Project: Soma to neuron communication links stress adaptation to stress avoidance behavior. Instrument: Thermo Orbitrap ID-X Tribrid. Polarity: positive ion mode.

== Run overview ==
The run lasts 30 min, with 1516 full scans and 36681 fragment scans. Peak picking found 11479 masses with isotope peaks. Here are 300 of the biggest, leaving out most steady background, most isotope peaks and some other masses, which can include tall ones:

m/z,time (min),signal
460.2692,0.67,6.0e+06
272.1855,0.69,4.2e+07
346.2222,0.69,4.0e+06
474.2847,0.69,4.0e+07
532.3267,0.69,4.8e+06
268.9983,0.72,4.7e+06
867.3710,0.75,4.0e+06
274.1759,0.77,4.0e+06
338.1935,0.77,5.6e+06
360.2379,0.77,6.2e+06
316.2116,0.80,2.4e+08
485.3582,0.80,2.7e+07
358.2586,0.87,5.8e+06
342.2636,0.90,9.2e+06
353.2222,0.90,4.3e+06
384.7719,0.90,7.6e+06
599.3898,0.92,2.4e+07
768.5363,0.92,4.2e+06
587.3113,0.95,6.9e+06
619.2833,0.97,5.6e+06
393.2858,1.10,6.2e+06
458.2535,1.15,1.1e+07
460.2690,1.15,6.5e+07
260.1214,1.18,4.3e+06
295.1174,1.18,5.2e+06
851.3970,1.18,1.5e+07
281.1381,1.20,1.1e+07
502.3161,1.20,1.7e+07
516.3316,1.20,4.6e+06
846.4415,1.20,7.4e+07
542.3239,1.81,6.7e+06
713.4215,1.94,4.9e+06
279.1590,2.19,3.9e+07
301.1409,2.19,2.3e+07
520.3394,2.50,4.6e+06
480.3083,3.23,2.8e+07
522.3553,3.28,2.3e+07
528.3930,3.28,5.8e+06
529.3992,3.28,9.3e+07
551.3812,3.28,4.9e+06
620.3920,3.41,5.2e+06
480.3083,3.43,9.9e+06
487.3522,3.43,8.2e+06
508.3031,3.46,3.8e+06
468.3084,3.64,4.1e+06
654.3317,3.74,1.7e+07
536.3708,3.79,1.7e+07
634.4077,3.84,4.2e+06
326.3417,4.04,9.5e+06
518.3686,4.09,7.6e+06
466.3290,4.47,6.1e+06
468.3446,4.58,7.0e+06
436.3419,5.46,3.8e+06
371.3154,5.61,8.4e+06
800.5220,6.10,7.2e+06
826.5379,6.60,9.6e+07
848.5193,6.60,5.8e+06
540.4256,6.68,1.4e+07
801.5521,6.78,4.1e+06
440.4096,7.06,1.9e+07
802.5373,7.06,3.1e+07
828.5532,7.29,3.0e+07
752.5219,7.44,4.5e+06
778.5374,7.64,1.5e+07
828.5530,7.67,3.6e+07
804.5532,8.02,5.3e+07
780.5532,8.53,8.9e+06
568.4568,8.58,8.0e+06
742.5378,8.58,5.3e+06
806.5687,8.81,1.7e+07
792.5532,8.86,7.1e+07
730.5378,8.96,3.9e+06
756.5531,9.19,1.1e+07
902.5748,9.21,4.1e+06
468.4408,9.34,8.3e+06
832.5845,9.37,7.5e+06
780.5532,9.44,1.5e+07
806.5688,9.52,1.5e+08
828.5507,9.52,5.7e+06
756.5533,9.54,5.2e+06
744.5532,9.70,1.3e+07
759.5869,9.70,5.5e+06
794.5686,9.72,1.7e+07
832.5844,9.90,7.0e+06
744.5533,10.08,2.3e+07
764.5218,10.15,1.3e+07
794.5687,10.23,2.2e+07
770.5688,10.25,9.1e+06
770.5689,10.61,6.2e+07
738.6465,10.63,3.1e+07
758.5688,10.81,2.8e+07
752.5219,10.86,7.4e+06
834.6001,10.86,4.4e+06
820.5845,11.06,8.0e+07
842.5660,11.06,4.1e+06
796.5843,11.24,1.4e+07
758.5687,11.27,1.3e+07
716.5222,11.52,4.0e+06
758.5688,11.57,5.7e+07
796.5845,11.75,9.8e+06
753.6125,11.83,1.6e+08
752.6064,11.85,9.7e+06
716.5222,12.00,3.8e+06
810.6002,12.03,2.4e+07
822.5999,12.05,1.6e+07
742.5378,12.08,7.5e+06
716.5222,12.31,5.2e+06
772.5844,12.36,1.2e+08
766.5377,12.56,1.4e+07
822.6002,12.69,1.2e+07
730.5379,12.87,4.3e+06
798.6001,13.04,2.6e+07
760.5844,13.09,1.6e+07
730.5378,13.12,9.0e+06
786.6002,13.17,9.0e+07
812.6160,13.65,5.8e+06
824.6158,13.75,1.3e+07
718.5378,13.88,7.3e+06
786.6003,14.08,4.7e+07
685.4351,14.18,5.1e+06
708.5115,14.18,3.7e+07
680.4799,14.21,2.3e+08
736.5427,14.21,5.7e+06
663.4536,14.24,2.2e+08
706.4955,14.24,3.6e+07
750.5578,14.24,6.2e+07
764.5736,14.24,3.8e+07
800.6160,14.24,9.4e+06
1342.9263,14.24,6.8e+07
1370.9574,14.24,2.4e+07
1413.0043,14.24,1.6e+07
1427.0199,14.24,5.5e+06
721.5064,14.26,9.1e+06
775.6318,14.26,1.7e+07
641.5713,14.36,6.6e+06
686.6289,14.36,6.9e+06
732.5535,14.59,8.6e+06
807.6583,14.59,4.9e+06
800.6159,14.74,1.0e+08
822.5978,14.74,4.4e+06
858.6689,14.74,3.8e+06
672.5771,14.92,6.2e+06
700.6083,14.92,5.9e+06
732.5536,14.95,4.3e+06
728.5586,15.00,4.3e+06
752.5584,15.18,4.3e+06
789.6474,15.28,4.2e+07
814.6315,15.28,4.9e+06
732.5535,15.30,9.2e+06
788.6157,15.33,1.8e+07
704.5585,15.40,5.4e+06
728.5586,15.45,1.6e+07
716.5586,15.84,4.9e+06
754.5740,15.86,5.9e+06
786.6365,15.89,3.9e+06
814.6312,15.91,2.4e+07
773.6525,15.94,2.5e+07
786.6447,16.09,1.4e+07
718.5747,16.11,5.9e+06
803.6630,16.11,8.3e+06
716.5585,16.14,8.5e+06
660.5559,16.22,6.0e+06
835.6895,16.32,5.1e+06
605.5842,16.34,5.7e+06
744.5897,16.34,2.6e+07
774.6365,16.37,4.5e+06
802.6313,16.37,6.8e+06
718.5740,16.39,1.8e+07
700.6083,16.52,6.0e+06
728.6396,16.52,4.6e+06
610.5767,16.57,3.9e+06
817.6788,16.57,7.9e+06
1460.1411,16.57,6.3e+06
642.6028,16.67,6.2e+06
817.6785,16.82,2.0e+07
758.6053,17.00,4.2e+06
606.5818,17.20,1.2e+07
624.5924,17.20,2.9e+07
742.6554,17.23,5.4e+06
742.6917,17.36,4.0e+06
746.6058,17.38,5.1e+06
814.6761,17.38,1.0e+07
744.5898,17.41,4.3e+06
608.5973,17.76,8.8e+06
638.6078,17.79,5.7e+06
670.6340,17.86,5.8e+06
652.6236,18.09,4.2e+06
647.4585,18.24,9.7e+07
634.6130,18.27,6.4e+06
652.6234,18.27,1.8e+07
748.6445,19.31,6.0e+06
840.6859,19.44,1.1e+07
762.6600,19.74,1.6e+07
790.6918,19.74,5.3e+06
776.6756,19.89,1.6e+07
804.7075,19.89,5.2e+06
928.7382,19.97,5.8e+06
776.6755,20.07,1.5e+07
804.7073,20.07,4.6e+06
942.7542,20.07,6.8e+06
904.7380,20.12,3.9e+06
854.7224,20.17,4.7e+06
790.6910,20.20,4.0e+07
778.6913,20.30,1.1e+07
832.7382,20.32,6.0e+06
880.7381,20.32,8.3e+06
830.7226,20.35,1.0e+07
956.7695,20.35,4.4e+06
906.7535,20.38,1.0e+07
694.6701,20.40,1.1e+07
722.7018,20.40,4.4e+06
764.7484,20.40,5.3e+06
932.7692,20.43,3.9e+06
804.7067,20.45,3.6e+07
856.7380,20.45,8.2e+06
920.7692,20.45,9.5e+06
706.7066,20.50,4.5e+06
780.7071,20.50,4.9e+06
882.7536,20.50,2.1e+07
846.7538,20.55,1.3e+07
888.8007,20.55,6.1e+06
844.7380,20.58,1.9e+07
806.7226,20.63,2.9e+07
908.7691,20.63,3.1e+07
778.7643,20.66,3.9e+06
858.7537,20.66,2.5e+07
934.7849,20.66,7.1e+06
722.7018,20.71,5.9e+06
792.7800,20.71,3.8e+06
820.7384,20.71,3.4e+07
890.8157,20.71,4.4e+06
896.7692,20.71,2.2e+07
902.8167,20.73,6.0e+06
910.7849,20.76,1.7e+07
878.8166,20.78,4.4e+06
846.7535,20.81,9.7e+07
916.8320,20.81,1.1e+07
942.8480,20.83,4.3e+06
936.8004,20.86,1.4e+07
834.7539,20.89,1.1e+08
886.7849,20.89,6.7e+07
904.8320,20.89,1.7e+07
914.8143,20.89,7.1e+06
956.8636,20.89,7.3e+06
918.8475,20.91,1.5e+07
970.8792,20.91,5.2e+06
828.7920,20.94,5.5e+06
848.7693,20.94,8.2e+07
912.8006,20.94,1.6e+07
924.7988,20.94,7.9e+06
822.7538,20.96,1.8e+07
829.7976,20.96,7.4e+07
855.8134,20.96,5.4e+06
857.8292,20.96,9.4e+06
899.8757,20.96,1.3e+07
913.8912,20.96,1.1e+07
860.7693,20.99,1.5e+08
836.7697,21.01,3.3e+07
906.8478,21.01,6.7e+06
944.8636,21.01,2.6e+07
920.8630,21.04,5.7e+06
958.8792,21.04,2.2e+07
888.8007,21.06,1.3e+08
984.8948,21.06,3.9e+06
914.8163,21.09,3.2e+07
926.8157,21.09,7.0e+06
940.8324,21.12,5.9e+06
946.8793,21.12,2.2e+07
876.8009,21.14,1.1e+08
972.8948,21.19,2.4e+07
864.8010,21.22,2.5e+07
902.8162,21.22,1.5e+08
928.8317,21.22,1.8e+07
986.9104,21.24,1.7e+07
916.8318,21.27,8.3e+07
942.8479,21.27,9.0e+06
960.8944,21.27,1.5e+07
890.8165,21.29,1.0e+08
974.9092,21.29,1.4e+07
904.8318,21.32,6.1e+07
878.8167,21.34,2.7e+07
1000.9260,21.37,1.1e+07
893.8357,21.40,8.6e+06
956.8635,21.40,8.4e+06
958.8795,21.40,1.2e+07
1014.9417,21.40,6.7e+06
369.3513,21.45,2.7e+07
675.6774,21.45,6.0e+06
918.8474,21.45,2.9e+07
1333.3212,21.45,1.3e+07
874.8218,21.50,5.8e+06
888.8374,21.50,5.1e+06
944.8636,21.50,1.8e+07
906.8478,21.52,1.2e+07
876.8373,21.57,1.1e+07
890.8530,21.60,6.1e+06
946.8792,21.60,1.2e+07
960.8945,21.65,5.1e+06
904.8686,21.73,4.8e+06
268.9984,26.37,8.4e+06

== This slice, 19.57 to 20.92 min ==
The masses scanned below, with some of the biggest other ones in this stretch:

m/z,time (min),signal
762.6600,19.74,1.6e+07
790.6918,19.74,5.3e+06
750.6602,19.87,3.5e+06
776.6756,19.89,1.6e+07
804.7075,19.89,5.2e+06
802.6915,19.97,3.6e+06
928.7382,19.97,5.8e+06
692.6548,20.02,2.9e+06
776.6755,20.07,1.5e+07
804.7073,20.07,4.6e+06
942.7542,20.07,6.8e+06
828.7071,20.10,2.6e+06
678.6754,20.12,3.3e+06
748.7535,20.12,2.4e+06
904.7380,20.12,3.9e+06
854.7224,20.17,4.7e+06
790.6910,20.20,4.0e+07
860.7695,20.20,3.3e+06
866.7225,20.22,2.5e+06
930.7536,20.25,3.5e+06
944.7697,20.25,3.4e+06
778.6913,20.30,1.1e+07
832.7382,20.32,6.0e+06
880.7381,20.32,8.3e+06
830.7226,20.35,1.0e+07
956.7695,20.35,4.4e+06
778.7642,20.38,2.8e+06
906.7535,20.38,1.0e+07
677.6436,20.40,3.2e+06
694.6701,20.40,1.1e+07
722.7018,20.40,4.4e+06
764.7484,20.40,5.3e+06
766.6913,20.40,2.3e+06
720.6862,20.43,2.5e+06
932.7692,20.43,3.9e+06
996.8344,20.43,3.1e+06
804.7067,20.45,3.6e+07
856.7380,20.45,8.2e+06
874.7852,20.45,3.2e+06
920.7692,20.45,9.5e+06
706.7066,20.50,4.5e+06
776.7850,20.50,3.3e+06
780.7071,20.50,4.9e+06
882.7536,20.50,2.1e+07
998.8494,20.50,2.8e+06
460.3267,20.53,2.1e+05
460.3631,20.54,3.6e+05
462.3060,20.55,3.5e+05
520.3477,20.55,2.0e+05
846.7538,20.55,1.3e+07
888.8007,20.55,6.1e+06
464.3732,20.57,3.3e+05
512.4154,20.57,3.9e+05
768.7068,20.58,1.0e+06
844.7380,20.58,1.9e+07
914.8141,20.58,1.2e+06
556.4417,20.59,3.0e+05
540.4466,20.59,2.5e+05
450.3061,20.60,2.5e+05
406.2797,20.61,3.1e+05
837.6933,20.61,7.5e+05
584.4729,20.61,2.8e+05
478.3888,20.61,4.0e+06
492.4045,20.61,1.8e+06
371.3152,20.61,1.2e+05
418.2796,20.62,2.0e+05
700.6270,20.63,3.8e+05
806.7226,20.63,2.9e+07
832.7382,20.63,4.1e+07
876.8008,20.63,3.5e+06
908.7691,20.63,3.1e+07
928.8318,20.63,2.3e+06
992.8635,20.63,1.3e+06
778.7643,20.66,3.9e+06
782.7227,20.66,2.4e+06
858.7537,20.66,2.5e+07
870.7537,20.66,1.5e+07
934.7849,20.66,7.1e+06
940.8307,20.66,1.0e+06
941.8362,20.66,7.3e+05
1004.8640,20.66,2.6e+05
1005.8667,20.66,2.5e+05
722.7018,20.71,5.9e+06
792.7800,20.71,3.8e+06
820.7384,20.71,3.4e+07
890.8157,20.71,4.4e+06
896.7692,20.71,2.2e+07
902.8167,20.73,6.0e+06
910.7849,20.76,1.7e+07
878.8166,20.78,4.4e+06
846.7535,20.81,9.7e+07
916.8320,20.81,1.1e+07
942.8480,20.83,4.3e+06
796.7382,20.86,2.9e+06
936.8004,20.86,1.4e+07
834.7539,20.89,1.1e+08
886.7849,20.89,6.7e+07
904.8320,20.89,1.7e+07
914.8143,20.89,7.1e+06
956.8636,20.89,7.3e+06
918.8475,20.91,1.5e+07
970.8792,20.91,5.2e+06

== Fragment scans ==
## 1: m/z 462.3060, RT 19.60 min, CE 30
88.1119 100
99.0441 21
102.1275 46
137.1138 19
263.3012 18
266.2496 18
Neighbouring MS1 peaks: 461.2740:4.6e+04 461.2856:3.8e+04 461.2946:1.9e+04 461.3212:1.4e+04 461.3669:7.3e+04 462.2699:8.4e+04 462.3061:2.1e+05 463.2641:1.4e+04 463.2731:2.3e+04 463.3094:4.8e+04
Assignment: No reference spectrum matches. Candidate ion formulas, none certain: C23H44NO8+, score 0.48. Fragments with one fitting formula: 102.1275 C6H16N+, 99.0441 C5H7O2+, 88.1119 C5H14N+.

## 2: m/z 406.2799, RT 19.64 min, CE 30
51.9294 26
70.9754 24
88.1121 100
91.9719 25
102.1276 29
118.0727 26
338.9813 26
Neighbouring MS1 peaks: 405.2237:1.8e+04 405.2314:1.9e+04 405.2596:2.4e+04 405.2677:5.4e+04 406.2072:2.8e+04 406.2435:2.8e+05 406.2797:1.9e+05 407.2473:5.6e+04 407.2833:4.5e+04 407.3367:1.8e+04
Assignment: Tentative composition C20H40NO7+. Another ion of the same compound would help confirm this. (p = 0.59) The spectrum may be mixed.
Peaks: m/z 102.1276 C6H16N+; m/z 88.1121 C5H14N+

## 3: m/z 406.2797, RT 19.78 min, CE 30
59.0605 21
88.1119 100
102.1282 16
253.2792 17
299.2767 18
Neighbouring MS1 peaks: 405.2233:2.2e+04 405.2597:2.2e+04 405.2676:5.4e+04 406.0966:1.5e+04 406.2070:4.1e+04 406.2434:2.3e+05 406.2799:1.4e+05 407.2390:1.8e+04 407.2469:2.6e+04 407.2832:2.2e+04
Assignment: Tentative composition C20H40NO7+. Another ion of the same compound would help confirm this. (p = 0.79) The spectrum may be mixed.
Peaks: m/z 102.1282 C6H16N+; m/z 88.1119 C5H14N+

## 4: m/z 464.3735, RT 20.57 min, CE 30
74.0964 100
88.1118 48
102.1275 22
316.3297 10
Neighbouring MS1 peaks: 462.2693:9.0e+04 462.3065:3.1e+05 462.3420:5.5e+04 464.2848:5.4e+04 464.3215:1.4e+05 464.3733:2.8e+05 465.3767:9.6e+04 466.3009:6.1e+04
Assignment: Composition C28H50NO4+; not identified further. (p = 0.98).
Peaks: m/z 102.1275 C6H16N+; m/z 88.1118 C5H14N+; m/z 74.0964 C4H12N+

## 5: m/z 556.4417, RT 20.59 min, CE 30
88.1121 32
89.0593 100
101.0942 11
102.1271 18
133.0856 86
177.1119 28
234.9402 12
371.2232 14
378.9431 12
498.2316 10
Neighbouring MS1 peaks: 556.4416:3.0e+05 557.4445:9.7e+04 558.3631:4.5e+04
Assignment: Composition C28H62NO9+; not identified further. (p = 1.00). Class: Organooxygen compounds.
Peaks: m/z 177.1119 C8H17O4+; m/z 133.0856 C6H13O3+; m/z 89.0593 C4H9O2+

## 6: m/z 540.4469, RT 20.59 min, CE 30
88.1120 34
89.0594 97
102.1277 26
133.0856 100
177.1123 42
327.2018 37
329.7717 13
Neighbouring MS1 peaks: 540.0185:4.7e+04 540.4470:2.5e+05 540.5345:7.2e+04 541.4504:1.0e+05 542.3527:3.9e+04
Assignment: Composition C28H62NO8+; not identified further. (p = 0.98). Class: Organooxygen compounds.
Peaks: m/z 327.2018 C14H31O8+

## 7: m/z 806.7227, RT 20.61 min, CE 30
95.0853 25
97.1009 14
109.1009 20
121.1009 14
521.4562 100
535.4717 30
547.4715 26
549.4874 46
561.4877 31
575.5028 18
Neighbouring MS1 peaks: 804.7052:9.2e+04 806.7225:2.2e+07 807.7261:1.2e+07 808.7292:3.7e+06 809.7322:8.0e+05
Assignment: Level 3: TG 47:2 | C50H92O6 | [M+NH4]+.
Peaks: m/z 575.5028 C37H67O4+; m/z 561.4877 C36H65O4+; m/z 549.4874 C35H65O4+; m/z 547.4715 C35H63O4+; m/z 535.4717 C34H63O4+; m/z 521.4562 C33H61O4+; m/z 121.1009 C9H13+; m/z 109.1009 C8H13+; m/z 97.1009 C7H13+; m/z 95.0853 C7H11+

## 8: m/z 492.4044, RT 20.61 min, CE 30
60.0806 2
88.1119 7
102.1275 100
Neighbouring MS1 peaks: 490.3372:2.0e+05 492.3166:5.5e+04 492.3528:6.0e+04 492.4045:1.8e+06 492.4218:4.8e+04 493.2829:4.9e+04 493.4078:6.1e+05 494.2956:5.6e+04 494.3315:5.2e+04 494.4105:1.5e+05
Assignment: Tentative composition C30H54NO4+. (p = 0.65).
Peaks: m/z 102.1275 C6H16N+; m/z 88.1119 C5H14N+

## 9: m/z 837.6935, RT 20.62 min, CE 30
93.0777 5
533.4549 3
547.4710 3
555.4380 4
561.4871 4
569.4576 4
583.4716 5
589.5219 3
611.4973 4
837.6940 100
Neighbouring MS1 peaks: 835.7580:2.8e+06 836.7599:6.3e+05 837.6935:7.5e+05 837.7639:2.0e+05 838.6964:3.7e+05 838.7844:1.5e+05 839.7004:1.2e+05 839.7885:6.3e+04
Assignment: C52H94NaO6+; most likely C52H94O6 as [M+Na]+. No structure assigned. (p = 0.95). Class: Glycerolipids.
Peaks: m/z 837.6940 C52H94NaO6+ precursor; m/z 583.4716 C38H63O4+; m/z 561.4871 C36H65O4+; m/z 555.4380 C34H60NaO4+; m/z 547.4710 C35H63O4+; m/z 533.4549 C34H61O4+

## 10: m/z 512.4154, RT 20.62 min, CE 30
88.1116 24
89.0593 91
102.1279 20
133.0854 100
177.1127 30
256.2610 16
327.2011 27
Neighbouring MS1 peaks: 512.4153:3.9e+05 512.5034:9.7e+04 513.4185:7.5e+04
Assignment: Composition C26H58NO8+; not identified further. (p = 0.99). Class: Organooxygen compounds.
Peaks: m/z 327.2011 C14H31O8+; m/z 177.1127 C8H17O4+; m/z 133.0854 C6H13O3+; m/z 89.0593 C4H9O2+

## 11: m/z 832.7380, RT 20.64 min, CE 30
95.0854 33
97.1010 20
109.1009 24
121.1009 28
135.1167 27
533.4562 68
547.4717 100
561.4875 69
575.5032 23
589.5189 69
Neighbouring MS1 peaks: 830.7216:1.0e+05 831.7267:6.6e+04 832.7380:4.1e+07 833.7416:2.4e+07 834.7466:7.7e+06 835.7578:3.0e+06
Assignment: Appears at about the same time as scan 9, and together they fit one molecule, C52H94O6, as [M+Na]+ there and [M+NH4]+ here. Level 3: TG 49:3 | C52H94O6 | [M+NH4]+. Only the total of carbons and double bonds is known.
Peaks: m/z 589.5189 C38H69O4+; m/z 575.5032 C37H67O4+; m/z 561.4875 C36H65O4+; m/z 547.4717 C35H63O4+; m/z 533.4562 C34H61O4+; m/z 135.1167 C10H15+; m/z 121.1009 C9H13+; m/z 109.1009 C8H13+; m/z 97.1010 C7H13+; m/z 95.0854 C7H11+

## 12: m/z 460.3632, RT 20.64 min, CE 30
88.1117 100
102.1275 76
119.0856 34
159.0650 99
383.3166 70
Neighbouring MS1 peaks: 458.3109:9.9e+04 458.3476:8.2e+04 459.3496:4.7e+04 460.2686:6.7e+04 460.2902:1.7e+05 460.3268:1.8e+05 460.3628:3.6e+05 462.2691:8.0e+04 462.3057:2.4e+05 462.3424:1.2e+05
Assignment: Composition C25H50NO6+; not identified further. (p = 0.96).
Peaks: m/z 159.0650 C7H11O4+; m/z 119.0856 C9H11+

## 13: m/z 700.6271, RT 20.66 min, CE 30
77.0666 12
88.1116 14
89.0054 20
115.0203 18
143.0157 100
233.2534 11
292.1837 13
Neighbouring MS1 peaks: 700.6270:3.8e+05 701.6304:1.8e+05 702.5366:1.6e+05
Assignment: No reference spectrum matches. Candidate ion formulas, none certain: C42H86NO4S+, score 0.10. Fragments with one fitting formula: 88.1116 C5H14N+.

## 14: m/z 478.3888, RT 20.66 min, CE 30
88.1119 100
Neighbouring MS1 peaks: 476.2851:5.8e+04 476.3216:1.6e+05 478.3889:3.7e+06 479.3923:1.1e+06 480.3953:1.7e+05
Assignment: Composition C29H52NO4+; not identified further. (p = 0.93). Class: Steroids and steroid derivatives.
Peaks: m/z 88.1119 C5H14N+

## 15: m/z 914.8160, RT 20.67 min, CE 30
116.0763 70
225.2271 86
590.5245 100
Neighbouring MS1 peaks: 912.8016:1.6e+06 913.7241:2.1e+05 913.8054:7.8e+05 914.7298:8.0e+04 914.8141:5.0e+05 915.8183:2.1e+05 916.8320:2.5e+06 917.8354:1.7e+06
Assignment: Tentative composition C58H108NO6+. This scan alone may not settle the call.

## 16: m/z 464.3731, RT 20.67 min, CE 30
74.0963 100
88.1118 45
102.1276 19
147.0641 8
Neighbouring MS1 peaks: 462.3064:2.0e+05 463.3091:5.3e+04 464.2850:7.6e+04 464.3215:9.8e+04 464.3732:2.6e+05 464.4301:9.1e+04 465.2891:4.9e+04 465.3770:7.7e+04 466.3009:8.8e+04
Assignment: Composition C28H50NO4+; not identified further. (p = 0.98).
Peaks: m/z 147.0641 C6H11O4+; m/z 102.1276 C6H16N+; m/z 88.1118 C5H14N+; m/z 74.0963 C4H12N+

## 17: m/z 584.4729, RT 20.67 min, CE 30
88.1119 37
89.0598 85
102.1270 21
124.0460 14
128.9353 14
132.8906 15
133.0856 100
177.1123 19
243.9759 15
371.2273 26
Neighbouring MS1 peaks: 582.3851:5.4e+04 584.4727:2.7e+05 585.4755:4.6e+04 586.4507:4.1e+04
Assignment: Composition C30H66NO9+; not identified further. (p = 0.97). Class: Organooxygen compounds.
Peaks: m/z 371.2273 C16H35O9+; m/z 177.1123 C8H17O4+; m/z 133.0856 C6H13O3+; m/z 89.0598 C4H9O2+

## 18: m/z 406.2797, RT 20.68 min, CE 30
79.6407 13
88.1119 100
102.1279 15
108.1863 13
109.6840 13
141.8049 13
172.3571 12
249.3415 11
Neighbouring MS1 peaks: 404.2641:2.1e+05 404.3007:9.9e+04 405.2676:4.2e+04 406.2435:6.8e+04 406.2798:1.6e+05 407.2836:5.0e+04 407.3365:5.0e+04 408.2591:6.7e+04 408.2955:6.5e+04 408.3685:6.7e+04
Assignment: Tentative composition C20H40NO7+. Another ion of the same compound would help confirm this. (p = 0.88).
Peaks: m/z 102.1279 C6H16N+; m/z 88.1119 C5H14N+

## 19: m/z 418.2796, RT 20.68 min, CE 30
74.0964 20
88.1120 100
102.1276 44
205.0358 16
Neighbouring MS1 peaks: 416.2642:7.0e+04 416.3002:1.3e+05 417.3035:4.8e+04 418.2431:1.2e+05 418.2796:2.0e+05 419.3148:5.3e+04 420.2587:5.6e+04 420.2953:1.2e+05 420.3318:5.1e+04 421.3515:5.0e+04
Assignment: Tentative composition C21H40NO7+. This scan alone may not settle the call. (p = 0.81).
Peaks: m/z 102.1276 C6H16N+; m/z 88.1120 C5H14N+; m/z 74.0964 C4H12N+

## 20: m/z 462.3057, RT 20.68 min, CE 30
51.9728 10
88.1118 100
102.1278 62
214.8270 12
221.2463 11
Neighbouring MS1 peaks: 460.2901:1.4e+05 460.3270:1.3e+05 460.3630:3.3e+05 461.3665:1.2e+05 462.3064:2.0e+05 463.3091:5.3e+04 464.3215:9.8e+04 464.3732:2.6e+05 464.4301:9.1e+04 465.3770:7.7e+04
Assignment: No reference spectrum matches. Candidate ion formulas, none certain: C23H44NO8+, score 0.69. Fragments with one fitting formula: 102.1278 C6H16N+, 88.1118 C5H14N+.

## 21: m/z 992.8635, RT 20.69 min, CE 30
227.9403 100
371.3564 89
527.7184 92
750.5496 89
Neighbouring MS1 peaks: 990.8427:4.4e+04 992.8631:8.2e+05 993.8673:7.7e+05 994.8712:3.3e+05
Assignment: Tentative composition C64H114NO6+. Much of the strong signal is not assigned to this ion.

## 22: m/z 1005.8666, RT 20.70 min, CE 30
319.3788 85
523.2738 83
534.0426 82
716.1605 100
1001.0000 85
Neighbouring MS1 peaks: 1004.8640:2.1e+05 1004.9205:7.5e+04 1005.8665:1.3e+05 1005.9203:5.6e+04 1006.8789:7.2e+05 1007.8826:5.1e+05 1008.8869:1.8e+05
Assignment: Tentative composition C65H114NO6+. The selected precursor is its M+1 isotope peak.

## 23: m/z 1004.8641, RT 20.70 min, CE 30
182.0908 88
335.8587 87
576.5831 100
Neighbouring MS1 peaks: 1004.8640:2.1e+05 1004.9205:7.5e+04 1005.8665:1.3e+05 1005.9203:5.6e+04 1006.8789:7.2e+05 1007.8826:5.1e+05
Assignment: Tentative composition C65H114NO6+.

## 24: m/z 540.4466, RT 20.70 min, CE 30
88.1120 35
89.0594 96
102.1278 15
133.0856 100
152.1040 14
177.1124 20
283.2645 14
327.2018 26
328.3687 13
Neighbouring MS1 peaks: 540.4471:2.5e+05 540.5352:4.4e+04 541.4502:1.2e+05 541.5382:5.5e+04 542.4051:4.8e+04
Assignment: Composition C28H62NO8+; not identified further. (p = 0.98) Class: Organooxygen compounds.

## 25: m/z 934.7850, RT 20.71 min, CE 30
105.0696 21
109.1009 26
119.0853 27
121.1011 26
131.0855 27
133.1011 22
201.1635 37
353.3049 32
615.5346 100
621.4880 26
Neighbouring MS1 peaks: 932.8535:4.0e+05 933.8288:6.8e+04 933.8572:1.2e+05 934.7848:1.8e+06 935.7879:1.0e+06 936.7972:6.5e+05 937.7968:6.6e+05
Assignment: C60H104NO6+; most likely C60H100O6 as [M+NH4]+. No structure assigned. (p = 0.99). Class: Glycerolipids.
Peaks: m/z 621.4880 C41H65O4+; m/z 615.5346 C40H71O4+; m/z 353.3049 C22H41O3+; m/z 201.1635 C15H21+; m/z 133.1011 C10H13+; m/z 131.0855 C10H11+; m/z 121.1011 C9H13+; m/z 119.0853 C9H11+; m/z 109.1009 C8H13+; m/z 105.0696 C8H9+

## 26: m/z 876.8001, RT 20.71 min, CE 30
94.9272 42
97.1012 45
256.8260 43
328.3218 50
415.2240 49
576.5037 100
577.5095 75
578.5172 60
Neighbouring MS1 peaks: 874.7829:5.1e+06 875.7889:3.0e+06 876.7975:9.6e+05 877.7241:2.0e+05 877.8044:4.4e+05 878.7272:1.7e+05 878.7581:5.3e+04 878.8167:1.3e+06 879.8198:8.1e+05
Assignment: Tentative composition C55H106NO6+.

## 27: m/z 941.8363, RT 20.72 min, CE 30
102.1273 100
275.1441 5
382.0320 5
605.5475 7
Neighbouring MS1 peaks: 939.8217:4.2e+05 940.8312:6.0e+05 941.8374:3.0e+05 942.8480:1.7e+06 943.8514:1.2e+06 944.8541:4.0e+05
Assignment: Tentative composition C60H110NO6+. The selected precursor is its M+1 isotope peak. (p = 0.87)

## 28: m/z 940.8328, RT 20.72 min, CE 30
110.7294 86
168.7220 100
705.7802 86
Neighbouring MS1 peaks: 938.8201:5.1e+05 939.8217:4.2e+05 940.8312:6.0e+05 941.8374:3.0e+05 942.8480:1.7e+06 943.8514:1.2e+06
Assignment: Tentative composition C60H110NO6+. This scan alone may not settle the call. Much of the strong signal is not assigned to this ion.

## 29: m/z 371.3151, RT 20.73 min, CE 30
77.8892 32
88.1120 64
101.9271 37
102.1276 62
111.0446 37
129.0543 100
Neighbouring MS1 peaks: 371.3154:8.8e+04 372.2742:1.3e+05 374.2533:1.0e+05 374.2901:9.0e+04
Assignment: Tentatively Di(2-ethylhexyl) adipate, CCCCC(CC)COC(=O)CCCCC(=O)OCC(CC)CCCC or a related isomer (C22H42O4, [M+H]+). Much of the strong signal is not assigned to this ion.

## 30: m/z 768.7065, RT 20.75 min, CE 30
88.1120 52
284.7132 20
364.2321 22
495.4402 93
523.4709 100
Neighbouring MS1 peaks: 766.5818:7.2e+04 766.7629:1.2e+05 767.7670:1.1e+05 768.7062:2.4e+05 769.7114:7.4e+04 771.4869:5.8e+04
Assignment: Composition C47H94NO6+; not identified further. (p = 0.95). Class: Glycerolipids.
Peaks: m/z 523.4709 C33H63O4+; m/z 495.4402 C31H59O4+

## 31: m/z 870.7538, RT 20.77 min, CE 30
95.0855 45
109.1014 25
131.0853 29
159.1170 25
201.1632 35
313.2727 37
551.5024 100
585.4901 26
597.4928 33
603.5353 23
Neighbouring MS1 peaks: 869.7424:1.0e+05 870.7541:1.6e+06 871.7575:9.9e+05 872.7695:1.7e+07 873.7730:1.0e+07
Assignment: triacylglycerol; TG 52:5; C55H96O6; [M+NH4]+. Only the total of carbons and double bonds is known.
Peaks: m/z 603.5353 C39H71O4+; m/z 551.5024 C35H67O4+; m/z 313.2727 C19H37O3+; m/z 201.1632 C15H21+; m/z 159.1170 C12H15+; m/z 131.0853 C10H11+; m/z 109.1014 C8H13+; m/z 95.0855 C7H11+

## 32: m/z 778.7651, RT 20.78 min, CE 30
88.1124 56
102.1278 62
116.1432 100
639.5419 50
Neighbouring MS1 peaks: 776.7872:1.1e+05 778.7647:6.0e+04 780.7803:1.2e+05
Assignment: Tentative composition C50H100NO4+. This scan alone may not settle the call. (p = 0.70)

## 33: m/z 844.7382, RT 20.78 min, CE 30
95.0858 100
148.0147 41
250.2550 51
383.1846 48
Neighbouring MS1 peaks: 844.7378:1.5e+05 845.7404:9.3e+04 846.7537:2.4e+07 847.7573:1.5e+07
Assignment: Tentative composition C53H98NO6+. (p = 0.54).
Peaks: m/z 95.0858 C7H11+

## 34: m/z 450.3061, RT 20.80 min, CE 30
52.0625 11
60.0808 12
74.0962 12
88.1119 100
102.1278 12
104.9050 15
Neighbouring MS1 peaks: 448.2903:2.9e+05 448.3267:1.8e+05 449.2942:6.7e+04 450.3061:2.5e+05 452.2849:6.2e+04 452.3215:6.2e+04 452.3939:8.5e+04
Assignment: Tentative composition C22H44NO8+. Another ion of the same compound would help confirm this. (p = 0.68).
Peaks: m/z 102.1278 C6H16N+; m/z 88.1119 C5H14N+; m/z 74.0962 C4H12N+; m/z 60.0808 C3H10N+

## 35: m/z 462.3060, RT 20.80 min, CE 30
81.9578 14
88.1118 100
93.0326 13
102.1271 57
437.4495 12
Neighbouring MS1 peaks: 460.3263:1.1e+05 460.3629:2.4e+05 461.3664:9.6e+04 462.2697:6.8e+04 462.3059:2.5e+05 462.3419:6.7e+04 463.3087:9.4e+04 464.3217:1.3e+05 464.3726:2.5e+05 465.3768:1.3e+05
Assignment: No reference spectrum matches. Formula: undetermined. Fragments with one fitting formula: 102.1271 C6H16N+, 88.1118 C5H14N+.

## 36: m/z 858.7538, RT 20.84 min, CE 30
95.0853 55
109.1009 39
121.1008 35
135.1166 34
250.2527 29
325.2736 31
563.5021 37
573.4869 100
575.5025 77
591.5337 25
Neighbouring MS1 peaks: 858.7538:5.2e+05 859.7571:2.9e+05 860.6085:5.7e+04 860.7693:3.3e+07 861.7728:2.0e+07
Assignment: Composition C54H100NO6+; not identified further. (p = 1.00). Class: Glycerolipids.
Peaks: m/z 591.5337 C38H71O4+; m/z 575.5025 C37H67O4+; m/z 573.4869 C37H65O4+; m/z 563.5021 C36H67O4+; m/z 325.2736 C20H37O3+; m/z 250.2527 C17H32N+; m/z 135.1166 C10H15+; m/z 121.1008 C9H13+; m/z 109.1009 C8H13+; m/z 95.0853 C7H11+

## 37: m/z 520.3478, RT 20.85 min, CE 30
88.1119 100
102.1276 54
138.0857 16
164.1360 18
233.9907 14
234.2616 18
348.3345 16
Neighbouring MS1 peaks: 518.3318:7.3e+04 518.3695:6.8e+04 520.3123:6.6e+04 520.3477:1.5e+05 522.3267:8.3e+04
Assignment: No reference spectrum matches. Formula: undetermined. Fragments with one fitting formula: 102.1276 C6H16N+, 88.1119 C5H14N+.

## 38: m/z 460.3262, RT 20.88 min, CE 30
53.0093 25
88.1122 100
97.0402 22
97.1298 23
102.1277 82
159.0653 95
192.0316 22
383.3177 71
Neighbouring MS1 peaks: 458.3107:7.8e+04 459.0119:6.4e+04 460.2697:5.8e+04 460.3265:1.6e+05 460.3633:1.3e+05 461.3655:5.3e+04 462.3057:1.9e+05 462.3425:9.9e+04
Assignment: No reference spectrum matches. Candidate ion formulas, none certain: C24H46NO7+, score 0.48. Fragments with one fitting formula: 159.0653 C7H11O4+, 102.1277 C6H16N+, 88.1122 C5H14N+. The spectrum may be mixed.

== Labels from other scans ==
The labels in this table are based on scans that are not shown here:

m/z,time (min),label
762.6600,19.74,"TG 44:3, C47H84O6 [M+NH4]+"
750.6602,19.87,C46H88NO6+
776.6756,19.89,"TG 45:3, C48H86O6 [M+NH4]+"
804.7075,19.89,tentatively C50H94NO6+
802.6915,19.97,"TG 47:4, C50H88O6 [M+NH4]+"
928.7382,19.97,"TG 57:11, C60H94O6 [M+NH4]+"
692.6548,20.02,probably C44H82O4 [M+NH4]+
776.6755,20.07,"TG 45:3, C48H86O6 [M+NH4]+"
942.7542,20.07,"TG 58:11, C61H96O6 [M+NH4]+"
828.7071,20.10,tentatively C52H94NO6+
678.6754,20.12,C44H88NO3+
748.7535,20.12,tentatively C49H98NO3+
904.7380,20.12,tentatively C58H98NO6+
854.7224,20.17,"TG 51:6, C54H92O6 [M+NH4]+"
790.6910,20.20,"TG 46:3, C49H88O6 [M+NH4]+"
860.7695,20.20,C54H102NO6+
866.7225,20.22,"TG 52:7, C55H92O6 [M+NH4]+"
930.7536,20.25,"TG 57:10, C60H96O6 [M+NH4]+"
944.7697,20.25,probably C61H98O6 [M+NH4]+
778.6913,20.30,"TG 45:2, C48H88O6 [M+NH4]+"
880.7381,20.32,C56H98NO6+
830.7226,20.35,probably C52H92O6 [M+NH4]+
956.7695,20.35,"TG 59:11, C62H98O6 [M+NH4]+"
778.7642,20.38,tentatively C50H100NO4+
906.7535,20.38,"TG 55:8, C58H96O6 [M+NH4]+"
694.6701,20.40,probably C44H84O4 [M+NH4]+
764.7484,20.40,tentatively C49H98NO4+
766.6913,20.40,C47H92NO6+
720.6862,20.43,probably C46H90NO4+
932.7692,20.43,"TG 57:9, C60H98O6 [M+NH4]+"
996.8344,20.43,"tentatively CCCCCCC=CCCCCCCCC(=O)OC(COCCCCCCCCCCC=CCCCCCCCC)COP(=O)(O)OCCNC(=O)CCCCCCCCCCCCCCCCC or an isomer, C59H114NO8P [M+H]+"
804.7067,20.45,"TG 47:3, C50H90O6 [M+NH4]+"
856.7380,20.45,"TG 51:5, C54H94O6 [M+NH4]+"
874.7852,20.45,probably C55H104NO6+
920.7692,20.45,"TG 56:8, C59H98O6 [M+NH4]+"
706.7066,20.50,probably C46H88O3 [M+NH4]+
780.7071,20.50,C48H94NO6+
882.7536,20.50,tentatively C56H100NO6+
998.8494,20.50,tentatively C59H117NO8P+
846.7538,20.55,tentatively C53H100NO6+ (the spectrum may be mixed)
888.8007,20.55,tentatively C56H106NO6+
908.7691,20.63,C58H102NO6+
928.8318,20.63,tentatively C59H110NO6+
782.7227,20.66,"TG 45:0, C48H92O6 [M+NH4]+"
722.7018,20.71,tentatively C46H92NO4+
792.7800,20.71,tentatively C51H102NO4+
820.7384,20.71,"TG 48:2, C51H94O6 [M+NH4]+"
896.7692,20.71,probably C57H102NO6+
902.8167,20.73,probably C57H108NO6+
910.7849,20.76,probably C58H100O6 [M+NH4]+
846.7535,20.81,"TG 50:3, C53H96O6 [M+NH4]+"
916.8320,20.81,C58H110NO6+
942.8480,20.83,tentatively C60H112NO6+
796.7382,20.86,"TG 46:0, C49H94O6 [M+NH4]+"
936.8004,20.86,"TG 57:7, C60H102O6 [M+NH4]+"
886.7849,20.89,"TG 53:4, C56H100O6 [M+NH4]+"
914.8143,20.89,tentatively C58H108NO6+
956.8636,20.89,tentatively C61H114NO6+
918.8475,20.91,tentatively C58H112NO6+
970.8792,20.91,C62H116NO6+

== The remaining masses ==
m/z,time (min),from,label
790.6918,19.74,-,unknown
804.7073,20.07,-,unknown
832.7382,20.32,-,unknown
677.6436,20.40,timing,probably [M+H]+ of the molecule that gives 694.6701 (C44H84O4)
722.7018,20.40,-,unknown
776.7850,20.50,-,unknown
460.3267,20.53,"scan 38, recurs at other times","unknown (perhaps background, or a peak's tail)"
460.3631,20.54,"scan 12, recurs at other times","C25H50NO6+ (perhaps background, or a peak's tail)"
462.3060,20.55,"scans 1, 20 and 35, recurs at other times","unknown (perhaps background, or a peak's tail)"
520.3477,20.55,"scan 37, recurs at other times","unknown (perhaps background, or a peak's tail)"
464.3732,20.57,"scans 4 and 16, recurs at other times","C28H50NO4+ (perhaps background, or a peak's tail)"
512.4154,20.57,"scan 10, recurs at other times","C26H58NO8+ (perhaps background, or a peak's tail)"
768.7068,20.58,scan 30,C47H94NO6+
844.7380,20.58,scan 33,tentatively C53H98NO6+
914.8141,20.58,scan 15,tentatively C58H108NO6+
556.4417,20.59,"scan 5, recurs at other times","C28H62NO9+ (perhaps background, or a peak's tail)"
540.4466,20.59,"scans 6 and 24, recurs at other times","C28H62NO8+ (perhaps background, or a peak's tail)"
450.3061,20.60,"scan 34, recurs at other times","tentatively C22H44NO8+ (perhaps background, or a peak's tail)"
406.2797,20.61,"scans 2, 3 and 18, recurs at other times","tentatively C20H40NO7+ (the spectrum may be mixed) (perhaps background, or a peak's tail)"
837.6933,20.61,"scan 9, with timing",probably [M+Na]+ of the molecule that gives 832.7382 (TG 49:3)
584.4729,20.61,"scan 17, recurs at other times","C30H66NO9+ (perhaps background, or a peak's tail)"
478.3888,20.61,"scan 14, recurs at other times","C29H52NO4+ (perhaps background, or a peak's tail)"
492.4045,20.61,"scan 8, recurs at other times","tentatively C30H54NO4+ (perhaps background, or a peak's tail)"
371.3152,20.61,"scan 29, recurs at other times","tentatively Di(2-ethylhexyl) adipate or an isomer, C22H42O4 [M+H]+ (the spectrum may be mixed), usually a lab contaminant (perhaps background, or a peak's tail)"
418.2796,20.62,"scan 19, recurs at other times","tentatively C21H40NO7+ (perhaps background, or a peak's tail)"
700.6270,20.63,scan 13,unknown
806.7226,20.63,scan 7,"TG 47:2, C50H92O6 [M+NH4]+"
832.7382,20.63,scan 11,"TG 49:3, C52H94O6 [M+NH4]+"
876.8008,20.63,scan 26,tentatively C55H106NO6+
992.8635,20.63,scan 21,tentatively C64H114NO6+ (the spectrum may be mixed)
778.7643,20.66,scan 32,tentatively C50H100NO4+
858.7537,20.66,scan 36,C54H100NO6+
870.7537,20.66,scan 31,"TG 52:5, C55H96O6 [M+NH4]+"
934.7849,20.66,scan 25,probably C60H100O6 [M+NH4]+
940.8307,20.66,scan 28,tentatively C60H110NO6+ (the spectrum may be mixed)
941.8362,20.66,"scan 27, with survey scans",probably an isotope peak of 940.8307
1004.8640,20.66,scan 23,tentatively C65H114NO6+
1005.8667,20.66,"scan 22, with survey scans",probably an isotope peak of 1004.8640
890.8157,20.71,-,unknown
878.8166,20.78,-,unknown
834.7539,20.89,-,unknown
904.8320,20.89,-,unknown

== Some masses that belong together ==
- At 20.40 min, 2 masses probably come from one molecule, C44H84O4: 694.6701 [M+NH4]+ and 677.6436 [M+H]+.
- At 20.63 min, 2 masses probably come from one molecule, TG 49:3 (C52H94O6): 832.7382 [M+NH4]+ and 837.6933 [M+Na]+.